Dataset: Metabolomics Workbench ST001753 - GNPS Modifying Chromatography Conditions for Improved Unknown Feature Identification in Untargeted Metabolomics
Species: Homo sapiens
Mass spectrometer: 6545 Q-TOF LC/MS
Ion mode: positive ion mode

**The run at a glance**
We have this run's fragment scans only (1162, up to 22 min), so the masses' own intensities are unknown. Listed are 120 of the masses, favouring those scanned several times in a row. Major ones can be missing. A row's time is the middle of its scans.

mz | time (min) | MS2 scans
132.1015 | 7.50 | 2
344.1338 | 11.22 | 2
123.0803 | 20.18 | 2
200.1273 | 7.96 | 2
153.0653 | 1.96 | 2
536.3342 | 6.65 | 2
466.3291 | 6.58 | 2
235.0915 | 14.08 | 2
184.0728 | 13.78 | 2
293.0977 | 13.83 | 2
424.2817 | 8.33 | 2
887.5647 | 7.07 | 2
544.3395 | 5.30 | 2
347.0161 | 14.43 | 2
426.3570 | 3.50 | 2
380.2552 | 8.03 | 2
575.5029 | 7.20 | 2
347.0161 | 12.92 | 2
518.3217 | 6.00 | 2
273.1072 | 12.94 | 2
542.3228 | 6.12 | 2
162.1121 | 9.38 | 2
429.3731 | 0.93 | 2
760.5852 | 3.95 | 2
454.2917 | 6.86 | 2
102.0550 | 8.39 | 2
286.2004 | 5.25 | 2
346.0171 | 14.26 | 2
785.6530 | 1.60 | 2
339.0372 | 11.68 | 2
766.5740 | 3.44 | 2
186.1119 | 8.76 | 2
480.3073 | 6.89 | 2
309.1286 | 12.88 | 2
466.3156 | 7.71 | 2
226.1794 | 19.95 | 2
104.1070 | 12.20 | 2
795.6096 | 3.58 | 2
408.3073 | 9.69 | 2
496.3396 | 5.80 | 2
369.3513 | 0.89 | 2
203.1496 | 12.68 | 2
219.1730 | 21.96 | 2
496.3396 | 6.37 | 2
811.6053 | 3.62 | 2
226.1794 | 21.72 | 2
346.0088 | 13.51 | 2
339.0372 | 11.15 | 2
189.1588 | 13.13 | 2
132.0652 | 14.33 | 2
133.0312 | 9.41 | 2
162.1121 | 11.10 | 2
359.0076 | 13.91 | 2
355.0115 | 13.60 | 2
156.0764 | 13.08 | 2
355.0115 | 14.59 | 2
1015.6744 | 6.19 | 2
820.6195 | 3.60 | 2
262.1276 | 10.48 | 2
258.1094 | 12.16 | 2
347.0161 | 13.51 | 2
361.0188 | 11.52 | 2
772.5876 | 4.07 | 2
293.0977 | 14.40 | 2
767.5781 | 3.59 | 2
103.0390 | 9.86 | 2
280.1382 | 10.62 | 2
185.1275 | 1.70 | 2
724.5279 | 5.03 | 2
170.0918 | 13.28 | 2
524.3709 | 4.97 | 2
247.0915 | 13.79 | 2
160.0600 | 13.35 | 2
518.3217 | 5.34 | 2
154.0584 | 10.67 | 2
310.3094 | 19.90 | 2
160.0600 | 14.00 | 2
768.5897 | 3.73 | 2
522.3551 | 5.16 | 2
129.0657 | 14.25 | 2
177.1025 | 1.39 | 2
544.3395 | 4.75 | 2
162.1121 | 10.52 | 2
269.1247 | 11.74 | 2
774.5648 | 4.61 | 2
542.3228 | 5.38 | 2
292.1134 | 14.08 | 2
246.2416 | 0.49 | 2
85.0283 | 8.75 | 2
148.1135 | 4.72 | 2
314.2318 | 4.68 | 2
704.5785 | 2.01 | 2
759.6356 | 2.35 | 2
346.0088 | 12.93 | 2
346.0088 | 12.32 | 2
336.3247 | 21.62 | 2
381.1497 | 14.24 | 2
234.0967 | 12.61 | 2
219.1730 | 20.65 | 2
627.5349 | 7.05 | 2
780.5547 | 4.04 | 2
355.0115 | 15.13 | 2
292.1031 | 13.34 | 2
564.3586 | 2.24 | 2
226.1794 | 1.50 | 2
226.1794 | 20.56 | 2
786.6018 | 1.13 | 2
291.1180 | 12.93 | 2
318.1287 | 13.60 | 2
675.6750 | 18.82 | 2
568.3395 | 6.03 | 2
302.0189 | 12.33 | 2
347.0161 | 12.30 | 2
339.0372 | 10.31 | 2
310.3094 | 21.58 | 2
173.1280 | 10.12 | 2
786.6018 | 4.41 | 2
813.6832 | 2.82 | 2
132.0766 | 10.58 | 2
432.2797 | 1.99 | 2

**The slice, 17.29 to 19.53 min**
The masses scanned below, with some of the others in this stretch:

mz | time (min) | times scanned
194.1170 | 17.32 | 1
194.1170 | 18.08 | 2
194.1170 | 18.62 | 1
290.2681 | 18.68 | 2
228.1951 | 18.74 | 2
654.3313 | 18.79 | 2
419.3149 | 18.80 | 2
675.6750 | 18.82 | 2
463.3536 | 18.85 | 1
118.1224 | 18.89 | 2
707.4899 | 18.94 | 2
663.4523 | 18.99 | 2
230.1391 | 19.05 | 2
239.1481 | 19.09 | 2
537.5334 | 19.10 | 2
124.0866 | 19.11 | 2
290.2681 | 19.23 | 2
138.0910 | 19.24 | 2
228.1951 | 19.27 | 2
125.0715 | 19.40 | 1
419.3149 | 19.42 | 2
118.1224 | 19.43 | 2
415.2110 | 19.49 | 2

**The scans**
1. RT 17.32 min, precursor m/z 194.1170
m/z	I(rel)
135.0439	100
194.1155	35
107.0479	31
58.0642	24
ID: Tentatively (4-carboxyphenyl)methyl-trimethylazanium, C[N+](C)(C)Cc1ccc(C(=O)O)cc1 or a related isomer (C11H16NO2, [M]+). Confidence 0.52.
Peak assignments: m/z 58.0642 C3H8N+; m/z 135.0439 C8H7O2+ (loss of C3H9N); m/z 194.1155 C11H16NO2+ precursor
Possible structures for C11H16NO2 [M]+ (probability): 35% (4-carboxyphenyl)methyl-trimethylazanium, C[N+](C)(C)Cc1ccc(C(=O)O)cc1; 6% (3-carboxyphenyl)methyl-trimethylazanium, C[N+](C)(C)Cc1cccc(C(=O)O)c1; 59% other

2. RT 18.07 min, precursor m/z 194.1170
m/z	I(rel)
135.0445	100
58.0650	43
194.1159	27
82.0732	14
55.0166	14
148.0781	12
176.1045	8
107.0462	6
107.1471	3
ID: Best ion formula, uncertain: C11H16NO2+. This spectrum alone may not be enough to confirm it. Confidence 0.67.
Peak assignments: m/z 58.0650 C3H8N+; m/z 135.0445 C8H7O2+ (loss of C3H9N); m/z 194.1159 C11H16NO2+ precursor

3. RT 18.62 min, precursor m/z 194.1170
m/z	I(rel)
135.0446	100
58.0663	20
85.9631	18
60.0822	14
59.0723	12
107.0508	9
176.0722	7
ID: Composition C11H16NO2+; not identified further. A better scan would help confirm this. Confidence 0.98.
Peak assignments: m/z 135.0446 C8H7O2+ (loss of C3H9N)

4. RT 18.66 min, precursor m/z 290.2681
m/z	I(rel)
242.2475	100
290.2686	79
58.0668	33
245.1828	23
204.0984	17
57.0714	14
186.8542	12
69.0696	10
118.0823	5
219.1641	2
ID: Tentatively N,N-bis(2-hydroxyethyl)dodecan-1-amine oxide, CCCCCCCCCCCC[N+]([O-])(CCO)CCO or a related isomer (C16H35NO3, [M+H]+). A better scan would help confirm this. Confidence 0.63.
Peak assignments: m/z 69.0696 C5H9+; m/z 242.2475 C15H32NO+ (loss of CH4O2); m/z 290.2686 C16H36NO3+ precursor

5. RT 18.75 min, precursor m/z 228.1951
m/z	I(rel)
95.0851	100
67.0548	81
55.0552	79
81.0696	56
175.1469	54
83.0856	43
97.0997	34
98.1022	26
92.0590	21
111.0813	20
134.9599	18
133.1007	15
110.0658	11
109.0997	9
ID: Composition C13H26NO2+; not identified further. Confidence 1.00.
Peak assignments: m/z 67.0548 C5H7+; m/z 81.0696 C6H9+; m/z 83.0856 C6H11+; m/z 95.0851 C7H11+; m/z 133.1007 C10H13+; m/z 175.1469 C13H19+ (loss of 2 H2O + NH3)

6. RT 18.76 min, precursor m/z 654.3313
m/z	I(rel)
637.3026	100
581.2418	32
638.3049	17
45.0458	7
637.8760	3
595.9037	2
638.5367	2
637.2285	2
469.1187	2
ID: Best ion formula, uncertain: C33H54NO8P2+. This spectrum alone may not be enough to confirm it. Confidence 0.60.
Peak assignments: m/z 581.2418 C29H43O8P2+ (loss of C4H11N); m/z 637.3026 C33H51O8P2+ (loss of NH3)
Possible structures for C33H50O8P2 [M+NH4]+ (probability): 30% CC(C)(C)c1ccc(OP2(=O)OCC3(CO2)COP(=O)(Oc2ccc(C(C)(C)C)cc2C(C)(C)C)OC3)c(C(C)(C)C)c1; 70% other

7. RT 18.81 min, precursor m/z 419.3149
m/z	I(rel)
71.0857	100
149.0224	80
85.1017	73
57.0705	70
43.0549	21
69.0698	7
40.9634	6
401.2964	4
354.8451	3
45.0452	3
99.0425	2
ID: C26H43O4+; most likely C26H42O4 as [M+H]+. No structure assigned. Confidence 0.97.
Peak assignments: m/z 43.0549 C3H7+; m/z 57.0705 C4H9+; m/z 69.0698 C5H9+; m/z 71.0857 C5H11+; m/z 85.1017 C6H13+; m/z 149.0224 C8H5O3+

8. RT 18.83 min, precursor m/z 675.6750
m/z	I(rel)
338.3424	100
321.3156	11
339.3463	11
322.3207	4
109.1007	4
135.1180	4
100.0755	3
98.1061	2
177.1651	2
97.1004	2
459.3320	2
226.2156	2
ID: Composition C44H87N2O2+; not identified further. Confidence 0.99.
Peak assignments: m/z 321.3156 C22H41O+; m/z 338.3424 C22H44NO+

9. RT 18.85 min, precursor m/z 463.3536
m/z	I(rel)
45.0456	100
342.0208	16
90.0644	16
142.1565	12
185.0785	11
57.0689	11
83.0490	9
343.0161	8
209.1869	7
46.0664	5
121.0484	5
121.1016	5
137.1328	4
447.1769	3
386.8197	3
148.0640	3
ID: By mass alone: 121.1016 C9H13+, 57.0689 C4H9+. Candidate ion formulas, none certain: C27H47N2O4+, score 0.12.

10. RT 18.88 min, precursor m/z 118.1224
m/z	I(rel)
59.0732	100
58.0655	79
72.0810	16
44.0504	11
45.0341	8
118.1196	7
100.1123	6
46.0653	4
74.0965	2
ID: Composition C6H16NO+; not identified further. Confidence 1.00.
Peak assignments: m/z 45.0341 C2H5O+ (loss of C4H11N); m/z 46.0653 C2H8N+ (loss of C4H8O); m/z 58.0655 C3H8N+ (loss of C3H8O); m/z 72.0810 C4H10N+ (loss of C2H6O); m/z 100.1123 C6H14N+ (loss of H2O)

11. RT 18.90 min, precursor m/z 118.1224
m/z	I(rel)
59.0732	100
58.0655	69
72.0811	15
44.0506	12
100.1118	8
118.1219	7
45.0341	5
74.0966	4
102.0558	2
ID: [M+H]+ of C6H15NO, probably N,N-Diethylethanolamine, CCN(CC)CCO. Confidence 0.80.
Peak assignments: m/z 45.0341 C2H5O+ (loss of C4H11N); m/z 58.0655 C3H8N+ (loss of C3H8O); m/z 72.0811 C4H10N+ (loss of C2H6O); m/z 74.0966 C4H12N+ (loss of C2H4O); m/z 100.1118 C6H14N+ (loss of H2O); m/z 118.1219 C6H16NO+ precursor
Possible structures for C6H15NO [M+H]+ (probability): 80% N,N-Diethylethanolamine, CCN(CC)CCO; 20% other

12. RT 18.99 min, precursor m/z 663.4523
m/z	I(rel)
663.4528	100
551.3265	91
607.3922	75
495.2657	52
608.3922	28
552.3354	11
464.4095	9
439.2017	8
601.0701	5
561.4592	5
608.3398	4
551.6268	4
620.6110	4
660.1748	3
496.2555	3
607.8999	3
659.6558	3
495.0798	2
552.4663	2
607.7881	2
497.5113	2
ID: Formula C42H63O4P, ion [M+H]+. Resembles Tris(2,4-di-tert-butylphenyl)phosphate (c1cc(C(C)(C)C)cc(C(C)(C)C)c1OP(=O)(Oc1ccc(C(C)(C)C)cc1C(C)(C)C)Oc1ccc(C(C)(C)C)cc1C(C)(C)C) but not peak for peak; possibly an isomer.
Peak assignments: m/z 439.2017 C26H32O4P+; m/z 495.2657 C30H40O4P+; m/z 551.3265 C34H48O4P+; m/z 552.3354 C34H49O4P+•; m/z 607.3922 C38H56O4P+ (loss of C4H8); m/z 663.4528 C42H64O4P+ precursor

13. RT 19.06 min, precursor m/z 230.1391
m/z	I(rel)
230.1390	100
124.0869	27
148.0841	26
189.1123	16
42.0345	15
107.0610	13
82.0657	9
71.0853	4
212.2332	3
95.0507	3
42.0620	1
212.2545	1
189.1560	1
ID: Composition C12H16N5+; not identified further. Confidence 0.94. Likely class: Diazines.
Peak assignments: m/z 42.0345 C2H4N+; m/z 71.0853 C5H11+; m/z 82.0657 C5H8N+; m/z 107.0610 C6H7N2+; m/z 124.0869 C6H10N3+; m/z 189.1123 C10H13N4+ (loss of C2H3N); m/z 230.1390 C12H16N5+ precursor

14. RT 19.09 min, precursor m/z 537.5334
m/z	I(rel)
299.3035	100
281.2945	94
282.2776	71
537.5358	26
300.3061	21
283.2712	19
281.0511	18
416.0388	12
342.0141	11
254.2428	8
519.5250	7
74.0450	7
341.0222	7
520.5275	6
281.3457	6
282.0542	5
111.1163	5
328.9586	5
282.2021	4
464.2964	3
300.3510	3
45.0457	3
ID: Tentatively N-[2-(hexadecanoylamino)ethyl]hexadecanamide, CCCCCCCCCCCCCCCC(=O)NCCNC(=O)CCCCCCCCCCCCCCC or a related isomer (C34H68N2O2, [M+H]+). A better scan would help confirm this. Confidence 0.63.
Peak assignments: m/z 111.1163 C8H15+; m/z 281.2945 C18H37N2+; m/z 282.2776 C18H36NO+; m/z 299.3035 C18H39N2O+; m/z 519.5250 C34H67N2O+ (loss of H2O); m/z 537.5358 C34H69N2O2+ precursor

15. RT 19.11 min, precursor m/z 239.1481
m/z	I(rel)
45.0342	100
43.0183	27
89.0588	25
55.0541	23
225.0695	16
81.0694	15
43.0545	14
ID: C10H23O6+; most likely C10H22O6 as [M+H]+. No structure assigned. Confidence 0.95.
Peak assignments: m/z 43.0183 C2H3O+; m/z 43.0545 C3H7+; m/z 45.0342 C2H5O+; m/z 55.0541 C4H7+; m/z 81.0694 C6H9+; m/z 89.0588 C4H9O2+
Possible structures for C10H22O6 [M+H]+ (probability): 25% pentaethylene glycol, OCCOCCOCCOCCOCCO; 75% other

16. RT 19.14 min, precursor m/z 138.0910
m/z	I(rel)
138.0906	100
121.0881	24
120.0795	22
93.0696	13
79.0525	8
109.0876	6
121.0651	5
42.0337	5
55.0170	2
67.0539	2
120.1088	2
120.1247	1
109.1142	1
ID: C8H12NO+; most likely C8H11NO as [M+H]+. No structure assigned. Confidence 0.98.
Peak assignments: m/z 42.0337 C2H4N+ (loss of C6H8O); m/z 55.0170 C3H3O+ (loss of C5H9N); m/z 67.0539 C5H7+ (loss of C3H5NO); m/z 93.0696 C7H9+ (loss of CH3NO); m/z 121.0651 C8H9O+ (loss of NH3); m/z 121.0881 C8H11N+•; m/z 138.0906 C8H12NO+ precursor

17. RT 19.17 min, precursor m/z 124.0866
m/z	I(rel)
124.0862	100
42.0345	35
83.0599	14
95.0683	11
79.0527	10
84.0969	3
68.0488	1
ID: Composition C6H10N3+; not identified further. Confidence 1.00.
Peak assignments: m/z 42.0345 C2H4N+ (loss of C4H6N2); m/z 83.0599 C4H7N2+ (loss of C2H3N); m/z 124.0862 C6H10N3+ precursor

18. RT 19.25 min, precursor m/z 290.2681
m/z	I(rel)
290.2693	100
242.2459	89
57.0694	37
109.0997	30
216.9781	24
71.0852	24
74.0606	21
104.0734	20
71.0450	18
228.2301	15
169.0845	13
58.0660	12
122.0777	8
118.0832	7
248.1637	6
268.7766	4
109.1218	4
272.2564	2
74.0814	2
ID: C16H36NO3+; most likely C16H35NO3 as [M+H]+. No structure assigned.

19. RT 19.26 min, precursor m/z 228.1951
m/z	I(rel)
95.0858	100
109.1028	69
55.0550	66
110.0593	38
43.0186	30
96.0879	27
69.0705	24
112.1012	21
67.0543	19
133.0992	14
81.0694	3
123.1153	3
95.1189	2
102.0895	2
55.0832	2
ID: Composition C13H26NO2+; not identified further. Confidence 1.00.
Peak assignments: m/z 43.0186 C2H3O+; m/z 55.0550 C4H7+; m/z 67.0543 C5H7+; m/z 69.0705 C5H9+; m/z 95.0858 C7H11+; m/z 110.0593 C6H8NO+

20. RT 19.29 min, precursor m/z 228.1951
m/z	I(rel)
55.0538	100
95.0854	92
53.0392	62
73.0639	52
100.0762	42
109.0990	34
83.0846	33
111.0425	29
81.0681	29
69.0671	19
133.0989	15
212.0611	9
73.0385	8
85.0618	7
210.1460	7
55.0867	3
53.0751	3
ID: C13H26NO2+; most likely C13H25NO2 as [M+H]+. No structure assigned. Confidence 0.81.
Peak assignments: m/z 53.0392 C4H5+; m/z 55.0538 C4H7+; m/z 73.0639 C4H9O+; m/z 83.0846 C6H11+; m/z 95.0854 C7H11+; m/z 100.0762 C5H10NO+

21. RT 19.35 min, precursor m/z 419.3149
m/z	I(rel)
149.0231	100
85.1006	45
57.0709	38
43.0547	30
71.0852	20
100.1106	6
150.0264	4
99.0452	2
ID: C26H43O4+; most likely C26H42O4 as [M+H]+. No structure assigned. Confidence 0.97.
Peak assignments: m/z 43.0547 C3H7+; m/z 71.0852 C5H11+; m/z 85.1006 C6H13+; m/z 149.0231 C8H5O3+

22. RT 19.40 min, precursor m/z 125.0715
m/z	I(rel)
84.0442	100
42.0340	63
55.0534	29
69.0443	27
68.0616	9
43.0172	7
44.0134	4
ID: Composition C6H9N2O+; not identified further. Confidence 0.91.
Peak assignments: m/z 42.0340 C2H4N+ (loss of C4H5NO); m/z 43.0172 C2H3O+ (loss of C4H6N2); m/z 55.0534 C4H7+ (loss of C2H2N2O); m/z 69.0443 C3H5N2+ (loss of C3H4O); m/z 84.0442 C4H6NO+ (loss of C2H3N)

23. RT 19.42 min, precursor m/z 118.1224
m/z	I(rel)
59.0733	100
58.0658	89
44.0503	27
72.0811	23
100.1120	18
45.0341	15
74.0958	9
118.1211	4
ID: [M+H]+ of C6H15NO, probably N,N-Diethylethanolamine, CCN(CC)CCO. Confidence 0.80. Likely class: Organonitrogen compounds.
Peak assignments: m/z 44.0503 C2H6N+ (loss of C4H10O); m/z 45.0341 C2H5O+ (loss of C4H11N); m/z 58.0658 C3H8N+ (loss of C3H8O); m/z 72.0811 C4H10N+ (loss of C2H6O); m/z 74.0958 C4H12N+ (loss of C2H4O); m/z 100.1120 C6H14N+ (loss of H2O); m/z 118.1211 C6H16NO+ precursor
Possible structures for C6H15NO [M+H]+ (probability): 80% N,N-Diethylethanolamine, CCN(CC)CCO; 20% other

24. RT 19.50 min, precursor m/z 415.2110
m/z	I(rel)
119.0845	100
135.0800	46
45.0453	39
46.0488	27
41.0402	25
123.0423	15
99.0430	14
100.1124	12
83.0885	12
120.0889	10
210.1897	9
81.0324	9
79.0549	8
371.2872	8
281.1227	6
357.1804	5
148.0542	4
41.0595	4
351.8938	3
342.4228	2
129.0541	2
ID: Composition C24H31O6+; not identified further. Confidence 0.95.
Peak assignments: m/z 79.0549 C6H7+; m/z 81.0324 C5H5O+; m/z 99.0430 C5H7O2+; m/z 119.0845 C9H11+; m/z 135.0800 C9H11O+

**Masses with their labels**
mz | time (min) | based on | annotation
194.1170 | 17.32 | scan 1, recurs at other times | tentatively (4-carboxyphenyl)methyl-trimethylazanium or an isomer, C11H16NO2 [M]+, usually a lab contaminant (perhaps background, or a peak's tail)
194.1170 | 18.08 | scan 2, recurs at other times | tentatively C11H16NO2+ (perhaps background, or a peak's tail)
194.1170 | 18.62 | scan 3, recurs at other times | probably C11H16NO2+ (perhaps background, or a peak's tail)
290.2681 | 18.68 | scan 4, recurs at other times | tentatively N,N-bis(2-hydroxyethyl)dodecan-1-amine oxide or an isomer, C16H35NO3 [M+H]+, usually a lab contaminant (perhaps background, or a peak's tail)
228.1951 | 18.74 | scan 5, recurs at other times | C13H26NO2+ (perhaps background, or a peak's tail)
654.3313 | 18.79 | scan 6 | tentatively C33H54NO8P2+
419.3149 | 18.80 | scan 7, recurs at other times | probably C26H42O4 [M+H]+ (perhaps background, or a peak's tail)
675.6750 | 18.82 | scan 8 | C44H87N2O2+
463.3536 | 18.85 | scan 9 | unknown
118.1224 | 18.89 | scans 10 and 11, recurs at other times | likely N,N-Diethylethanolamine, C6H15NO [M+H]+, usually a lab contaminant (perhaps background, or a peak's tail)
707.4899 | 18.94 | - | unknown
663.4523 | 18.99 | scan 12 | tentatively Tris(2,4-di-tert-butylphenyl)phosphate or an isomer, C42H63O4P [M+H]+, usually a lab contaminant
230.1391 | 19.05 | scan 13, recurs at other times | C12H16N5+ (perhaps background, or a peak's tail)
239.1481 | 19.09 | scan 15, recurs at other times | probably C10H22O6 [M+H]+ (perhaps background, or a peak's tail)
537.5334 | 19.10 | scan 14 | tentatively N-[2-(hexadecanoylamino)ethyl]hexadecanamide or an isomer, C34H68N2O2 [M+H]+, usually a lab contaminant
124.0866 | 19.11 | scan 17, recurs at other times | C6H10N3+ (perhaps background, or a peak's tail)
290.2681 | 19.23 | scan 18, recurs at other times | probably C16H35NO3 [M+H]+ (perhaps background, or a peak's tail)
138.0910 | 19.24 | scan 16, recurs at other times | probably C8H11NO [M+H]+ (perhaps background, or a peak's tail)
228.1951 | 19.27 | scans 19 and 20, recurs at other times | probably C13H25NO2 [M+H]+ (perhaps background, or a peak's tail)
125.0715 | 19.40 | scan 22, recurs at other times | C6H9N2O+ (perhaps background, or a peak's tail)
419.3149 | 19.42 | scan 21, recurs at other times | probably C26H42O4 [M+H]+ (perhaps background, or a peak's tail)
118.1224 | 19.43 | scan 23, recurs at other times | likely N,N-Diethylethanolamine, C6H15NO [M+H]+, usually a lab contaminant (perhaps background, or a peak's tail)
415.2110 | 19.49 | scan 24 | C24H31O6+